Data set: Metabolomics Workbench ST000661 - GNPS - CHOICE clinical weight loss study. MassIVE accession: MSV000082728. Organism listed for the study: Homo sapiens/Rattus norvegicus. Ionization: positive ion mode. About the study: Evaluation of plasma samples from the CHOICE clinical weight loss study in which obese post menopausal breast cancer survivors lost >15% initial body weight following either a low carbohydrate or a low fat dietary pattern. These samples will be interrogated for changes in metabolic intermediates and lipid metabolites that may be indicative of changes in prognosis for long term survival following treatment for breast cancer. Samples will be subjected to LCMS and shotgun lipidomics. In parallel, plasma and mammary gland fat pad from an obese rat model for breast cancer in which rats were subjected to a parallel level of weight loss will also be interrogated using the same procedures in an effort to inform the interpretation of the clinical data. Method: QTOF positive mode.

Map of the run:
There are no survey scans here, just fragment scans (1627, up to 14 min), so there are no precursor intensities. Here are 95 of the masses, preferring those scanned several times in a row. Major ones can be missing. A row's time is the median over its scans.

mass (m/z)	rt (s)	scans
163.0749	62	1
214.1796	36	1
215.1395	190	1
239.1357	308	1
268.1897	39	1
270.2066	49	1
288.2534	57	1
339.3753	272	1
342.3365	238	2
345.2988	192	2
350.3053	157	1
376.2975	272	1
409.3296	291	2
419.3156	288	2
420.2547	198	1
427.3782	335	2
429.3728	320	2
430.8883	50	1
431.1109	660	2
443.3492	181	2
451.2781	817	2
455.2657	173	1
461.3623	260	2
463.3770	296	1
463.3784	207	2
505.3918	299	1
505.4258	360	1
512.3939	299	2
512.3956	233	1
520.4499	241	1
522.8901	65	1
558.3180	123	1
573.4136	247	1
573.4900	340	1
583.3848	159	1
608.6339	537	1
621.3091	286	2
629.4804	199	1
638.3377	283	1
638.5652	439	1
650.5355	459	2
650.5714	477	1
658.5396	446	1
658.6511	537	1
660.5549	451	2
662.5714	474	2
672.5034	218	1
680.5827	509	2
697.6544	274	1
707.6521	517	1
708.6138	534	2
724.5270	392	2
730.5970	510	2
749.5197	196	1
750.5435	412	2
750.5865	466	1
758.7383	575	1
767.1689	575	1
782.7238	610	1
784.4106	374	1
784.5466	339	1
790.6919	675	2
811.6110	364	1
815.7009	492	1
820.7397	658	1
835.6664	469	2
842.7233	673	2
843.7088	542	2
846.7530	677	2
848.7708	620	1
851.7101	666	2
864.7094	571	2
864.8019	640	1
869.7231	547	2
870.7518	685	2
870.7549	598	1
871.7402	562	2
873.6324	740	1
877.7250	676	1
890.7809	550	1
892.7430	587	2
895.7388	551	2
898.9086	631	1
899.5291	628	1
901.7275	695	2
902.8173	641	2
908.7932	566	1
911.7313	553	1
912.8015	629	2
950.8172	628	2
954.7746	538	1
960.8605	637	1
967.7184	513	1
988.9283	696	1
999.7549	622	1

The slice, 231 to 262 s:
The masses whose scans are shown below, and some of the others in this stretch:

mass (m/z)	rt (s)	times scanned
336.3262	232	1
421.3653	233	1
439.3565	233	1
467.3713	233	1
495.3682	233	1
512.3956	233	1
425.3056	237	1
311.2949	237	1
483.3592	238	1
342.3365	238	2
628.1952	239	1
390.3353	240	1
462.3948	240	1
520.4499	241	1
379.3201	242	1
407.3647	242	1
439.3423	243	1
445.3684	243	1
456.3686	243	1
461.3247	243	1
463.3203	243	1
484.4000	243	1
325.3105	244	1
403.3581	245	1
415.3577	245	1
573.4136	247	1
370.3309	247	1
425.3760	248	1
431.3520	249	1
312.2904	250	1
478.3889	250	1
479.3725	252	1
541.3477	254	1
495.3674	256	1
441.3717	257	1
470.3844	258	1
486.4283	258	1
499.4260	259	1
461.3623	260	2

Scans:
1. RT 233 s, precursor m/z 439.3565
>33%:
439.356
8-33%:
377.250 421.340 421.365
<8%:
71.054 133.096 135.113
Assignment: Best ion formula, uncertain: C30H47O2+. A better scan would help confirm this.

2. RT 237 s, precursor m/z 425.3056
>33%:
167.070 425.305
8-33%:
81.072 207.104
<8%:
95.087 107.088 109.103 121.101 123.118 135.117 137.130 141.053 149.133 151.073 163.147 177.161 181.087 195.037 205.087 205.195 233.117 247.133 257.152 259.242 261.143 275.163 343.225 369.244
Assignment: Composition C28H41O3+; not identified further. Class: Prenol lipids.
Chance of each structure for C28H40O3 [M+H]+:
  26% COC1=CC(=O)C(C)=C(CC=C(C)CCC=C(C)CCC=C(C)CCC=C(C)C)C1=O
  74% not listed
Annotated peaks:
  425.305 = C28H41O3+ precursor
  369.244 = C24H33O3+ loss of C4H8
  343.225 = C22H31O3+ loss of C6H10
  275.163 = C17H23O3+
  259.242 = C19H31+
  247.133 = C15H19O3+
  233.117 = C14H17O3+
  205.195 = C15H25+
  205.087 = C12H13O3+
  181.087 = C10H13O3+
  167.070 = C9H11O3+
  163.147 = C12H19+
  149.133 = C11H17+
  135.117 = C10H15+
  123.118 = C9H15+
  121.101 = C9H13+
  95.087 = C7H11+

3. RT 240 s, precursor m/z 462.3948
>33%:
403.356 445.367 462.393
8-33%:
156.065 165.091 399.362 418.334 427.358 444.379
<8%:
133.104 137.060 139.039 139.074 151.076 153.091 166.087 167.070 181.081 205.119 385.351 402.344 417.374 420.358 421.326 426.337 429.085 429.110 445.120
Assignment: Composition C29H52NO3+; not identified further.
Annotated peaks:
  462.393 = C29H52NO3+ precursor
  445.367 = C29H49O3+ loss of NH3
  427.358 = C29H47O2+ loss of H2O + NH3
  418.334 = C26H44NO3+ loss of C3H8
  417.374 = C28H49O2+ loss of CH3NO
  403.356 = C27H47O2+ loss of C2H5NO
  399.362 = C28H47O+ loss of CH5NO2
  167.070 = C9H11O3+
  165.091 = C10H13O2+
  156.065 = C7H10NO3+
  153.091 = C9H13O2+
  151.076 = C9H11O2+
  139.039 = C7H7O3+

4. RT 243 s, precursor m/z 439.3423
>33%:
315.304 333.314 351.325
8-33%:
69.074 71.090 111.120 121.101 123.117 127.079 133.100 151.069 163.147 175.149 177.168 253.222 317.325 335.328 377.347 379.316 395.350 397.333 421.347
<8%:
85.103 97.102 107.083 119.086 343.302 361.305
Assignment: Best ion formula, uncertain: C26H47O5+. A better scan would help confirm this.
Annotated peaks:
  397.333 = C24H45O4+ loss of C2H2O
  351.325 = C23H43O2+ loss of C3H4O3
  343.302 = C24H39O+
  333.314 = C23H41O+
  315.304 = C23H39+
  175.149 = C13H19+
  123.117 = C9H15+
  121.101 = C9H13+
  119.086 = C9H11+

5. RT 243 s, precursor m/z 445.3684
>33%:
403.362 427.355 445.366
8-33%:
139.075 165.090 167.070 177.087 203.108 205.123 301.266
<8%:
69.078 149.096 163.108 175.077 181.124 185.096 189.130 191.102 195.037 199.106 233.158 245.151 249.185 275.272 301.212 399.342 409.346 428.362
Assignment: Best ion formula, uncertain: C29H49O3+.
Annotated peaks:
  445.366 = C29H49O3+ precursor
  427.355 = C29H47O2+ loss of H2O
  409.346 = C29H45O+ loss of 2 H2O
  275.272 = C20H35+
  205.123 = C13H17O2+
  203.108 = C13H15O2+
  185.096 = C13H13O+
  167.070 = C9H11O3+
  165.090 = C10H13O2+
  149.096 = C10H13O+
  139.075 = C8H11O2+

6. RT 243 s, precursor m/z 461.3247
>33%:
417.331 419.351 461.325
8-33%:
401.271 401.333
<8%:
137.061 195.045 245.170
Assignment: Composition C26H46NaO5+; not identified further. This ion alone may not settle the call.

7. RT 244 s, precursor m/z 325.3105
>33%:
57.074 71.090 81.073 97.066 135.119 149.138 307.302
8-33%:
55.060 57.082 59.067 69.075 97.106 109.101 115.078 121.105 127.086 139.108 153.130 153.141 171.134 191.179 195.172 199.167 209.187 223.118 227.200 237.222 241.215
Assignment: Small ions: 109.101 C8H13+, 97.066 C6H9O+. No formula scored well. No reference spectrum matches.

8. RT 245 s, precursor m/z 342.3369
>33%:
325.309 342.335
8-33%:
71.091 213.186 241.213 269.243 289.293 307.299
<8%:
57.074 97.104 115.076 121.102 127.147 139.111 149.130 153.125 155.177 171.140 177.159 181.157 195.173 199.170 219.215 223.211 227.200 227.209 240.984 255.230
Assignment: Composition C21H44NO2+; not identified further.
Chance of each structure for C21H43NO2 [M+H]+:
  8% 21-aminohenicosanoic acid, NCCCCCCCCCCCCCCCCCCCCC(=O)O
  92% not listed
Annotated peaks:
  342.335 = C21H44NO2+ precursor
  325.309 = C21H41O2+ loss of NH3
  307.299 = C21H39O+ loss of H2O + NH3
  227.200 = C14H27O2+
  213.186 = C13H25O2+
  199.170 = C12H23O2+
  115.076 = C6H11O2+

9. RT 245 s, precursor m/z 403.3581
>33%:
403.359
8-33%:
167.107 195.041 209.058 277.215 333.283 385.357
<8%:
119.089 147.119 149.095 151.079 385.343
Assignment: Best ion formula, uncertain: C27H47O2+. A better scan would help confirm this.

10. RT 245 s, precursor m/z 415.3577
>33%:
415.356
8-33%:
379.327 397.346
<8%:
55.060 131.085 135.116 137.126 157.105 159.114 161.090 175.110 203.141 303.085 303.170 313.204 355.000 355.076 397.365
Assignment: Best ion formula, uncertain: C28H47O2+. A better scan would help confirm this.

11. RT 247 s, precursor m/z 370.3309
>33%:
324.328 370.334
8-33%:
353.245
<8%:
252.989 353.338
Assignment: Composition C22H44NO3+; not identified further.
Annotated peaks:
  370.334 = C22H44NO3+ precursor
  324.328 = C21H42NO+ loss of CH2O2

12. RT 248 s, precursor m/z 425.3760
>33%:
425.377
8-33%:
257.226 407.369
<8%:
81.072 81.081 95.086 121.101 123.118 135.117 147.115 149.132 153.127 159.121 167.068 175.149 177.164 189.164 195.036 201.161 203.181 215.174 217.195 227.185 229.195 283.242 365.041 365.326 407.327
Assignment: Best ion formula, uncertain: C30H49O+.
Annotated peaks:
  425.377 = C30H49O+ precursor
  407.369 = C30H47+ loss of H2O
  283.242 = C21H31+
  257.226 = C19H29+
  229.195 = C17H25+
  217.195 = C16H25+
  189.164 = C14H21+
  177.164 = C13H21+
  175.149 = C13H19+
  153.127 = C10H17O+
  135.117 = C10H15+
  123.118 = C9H15+
  121.101 = C9H13+
  95.086 = C7H11+

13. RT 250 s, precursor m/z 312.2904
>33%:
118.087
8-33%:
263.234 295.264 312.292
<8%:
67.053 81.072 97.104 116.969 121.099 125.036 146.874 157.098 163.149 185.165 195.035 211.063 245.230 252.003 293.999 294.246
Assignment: Best ion formula, uncertain: C19H38NO2+. A better scan would help confirm this.
Annotated peaks:
  312.292 = C19H38NO2+ precursor
  295.264 = C19H35O2+ loss of NH3
  118.087 = C5H12NO2+

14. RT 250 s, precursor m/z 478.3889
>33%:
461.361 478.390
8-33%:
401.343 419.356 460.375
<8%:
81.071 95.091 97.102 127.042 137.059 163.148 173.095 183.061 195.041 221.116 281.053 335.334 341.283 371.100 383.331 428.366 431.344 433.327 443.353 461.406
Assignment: Best ion formula, uncertain: C29H52NO4+.
Annotated peaks:
  478.390 = C29H52NO4+ precursor
  461.361 = C29H49O4+ loss of NH3
  443.353 = C29H47O3+ loss of H2O + NH3
  401.343 = C27H45O2+ loss of C2H7NO2
  383.331 = C27H43O+

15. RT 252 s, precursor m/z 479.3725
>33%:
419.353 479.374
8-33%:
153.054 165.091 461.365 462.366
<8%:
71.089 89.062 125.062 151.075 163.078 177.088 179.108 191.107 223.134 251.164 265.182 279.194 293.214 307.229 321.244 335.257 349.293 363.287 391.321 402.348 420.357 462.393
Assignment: Likely formula C29H50O5 ([M+H]+, ion C29H51O5+).
Annotated peaks:
  479.374 = C29H51O5+ precursor
  461.365 = C29H49O4+ loss of H2O
  419.353 = C27H47O3+ loss of C2H4O2
  402.348 = C27H46O2+•
  391.321 = C25H43O3+ loss of C4H8O2
  335.257 = C21H35O3+
  321.244 = C20H33O3+
  307.229 = C19H31O3+
  279.194 = C17H27O3+
  265.182 = C16H25O3+
  251.164 = C15H23O3+
  223.134 = C13H19O3+
  191.107 = C12H15O2+
  179.108 = C11H15O2+
  165.091 = C10H13O2+
  153.054 = C8H9O3+
  151.075 = C9H11O2+

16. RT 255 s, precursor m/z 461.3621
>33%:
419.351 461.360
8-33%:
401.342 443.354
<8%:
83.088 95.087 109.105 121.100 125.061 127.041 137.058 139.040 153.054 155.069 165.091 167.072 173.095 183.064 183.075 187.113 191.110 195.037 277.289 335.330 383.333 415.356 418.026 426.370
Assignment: Composition C29H49O4+; not identified further.
Annotated peaks:
  461.360 = C29H49O4+ precursor
  443.354 = C29H47O3+ loss of H2O
  419.351 = C27H47O3+ loss of C2H2O
  401.342 = C27H45O2+ loss of C2H4O2
  383.333 = C27H43O+ loss of C2H6O3
  187.113 = C13H15O+

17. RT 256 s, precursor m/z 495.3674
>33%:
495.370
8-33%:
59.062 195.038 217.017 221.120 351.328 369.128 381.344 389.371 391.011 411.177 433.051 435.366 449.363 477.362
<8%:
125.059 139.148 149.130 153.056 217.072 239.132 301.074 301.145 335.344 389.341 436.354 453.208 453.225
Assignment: Best ion formula, uncertain: C29H51O6+.

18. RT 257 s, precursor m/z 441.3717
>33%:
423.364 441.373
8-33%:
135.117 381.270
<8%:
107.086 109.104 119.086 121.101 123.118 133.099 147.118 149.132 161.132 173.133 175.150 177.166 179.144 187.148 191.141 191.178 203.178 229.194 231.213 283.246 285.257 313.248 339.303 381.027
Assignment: Composition C30H49O2+; not identified further.
Chance of each structure for C30H48O2 [M+H]+:
  5% C=C(C)C1CCC2(C)C(=O)CC3(C)C(CCC4C5(C)CCC(O)C(C)(C)C5CCC43C)C12
  4% CC(C)=CC(=O)CC(C)C1CCC2(C)C3CCC4C(C)(CCC(O)C4(C)C)C3=CCC12C
  3% C=C(C)C1CCC2(C)CCC3(C)C(CCC4C5(C)CC(O)C(=O)C(C)(C)C5CCC43C)C12
  88% not listed
Annotated peaks:
  441.373 = C30H49O2+ precursor
  423.364 = C30H47O+ loss of H2O
  339.303 = C25H39+
  285.257 = C21H33+
  229.194 = C17H25+
  203.178 = C15H23+
  187.148 = C14H19+
  179.144 = C12H19O+
  173.133 = C13H17+
  161.132 = C12H17+
  149.132 = C11H17+
  135.117 = C10H15+
  123.118 = C9H15+
  121.101 = C9H13+
  119.086 = C9H11+
  107.086 = C8H11+

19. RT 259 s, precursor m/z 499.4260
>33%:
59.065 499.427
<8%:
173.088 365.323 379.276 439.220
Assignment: Composition C32H55N2O2+; not identified further. This ion alone may not settle the call.

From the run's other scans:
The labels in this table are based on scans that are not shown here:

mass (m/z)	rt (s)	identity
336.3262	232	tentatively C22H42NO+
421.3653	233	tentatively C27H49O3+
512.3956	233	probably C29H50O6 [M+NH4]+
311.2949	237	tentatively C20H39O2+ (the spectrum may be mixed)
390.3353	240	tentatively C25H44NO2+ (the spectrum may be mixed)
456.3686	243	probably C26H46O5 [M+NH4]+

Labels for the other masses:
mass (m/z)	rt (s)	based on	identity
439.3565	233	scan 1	tentatively C30H47O2+
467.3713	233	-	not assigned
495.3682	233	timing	probably [M+H]+ of the molecule that gives 512.3956 (C29H50O6)
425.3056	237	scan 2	C28H41O3+
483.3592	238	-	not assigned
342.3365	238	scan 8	C21H44NO2+
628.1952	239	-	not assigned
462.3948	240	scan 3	C29H52NO3+
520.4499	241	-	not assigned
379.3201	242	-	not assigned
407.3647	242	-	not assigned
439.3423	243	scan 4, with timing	probably [M+H]+ of the molecule that gives 456.3686 (C26H46O5)
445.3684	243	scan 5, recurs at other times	tentatively C29H49O3+ (perhaps background, or a peak's tail)
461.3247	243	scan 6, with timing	probably [M+Na]+ of the molecule that gives 456.3686 (C26H46O5)
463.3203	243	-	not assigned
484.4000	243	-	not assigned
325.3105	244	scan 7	not assigned
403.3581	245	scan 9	tentatively C27H47O2+
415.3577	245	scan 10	tentatively C28H47O2+
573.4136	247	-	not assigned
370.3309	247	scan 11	C22H44NO3+
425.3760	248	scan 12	tentatively C30H49O+
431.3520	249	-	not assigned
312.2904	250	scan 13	tentatively C19H38NO2+
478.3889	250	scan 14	tentatively C29H52NO4+
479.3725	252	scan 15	probably C29H50O5 [M+H]+
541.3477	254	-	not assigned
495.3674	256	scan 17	tentatively C29H51O6+
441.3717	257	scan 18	C30H49O2+
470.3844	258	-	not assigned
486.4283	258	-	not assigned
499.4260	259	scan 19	probably C32H55N2O2+
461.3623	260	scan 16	C29H49O4+

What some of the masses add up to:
- At 233 s, 2 masses probably come from one molecule, C29H50O6: 512.3956 [M+NH4]+ and 495.3682 [M+H]+.
- At 243 s, 3 masses probably come from one molecule, C26H46O5: 456.3686 [M+NH4]+, 439.3423 [M+H]+ and 461.3247 [M+Na]+.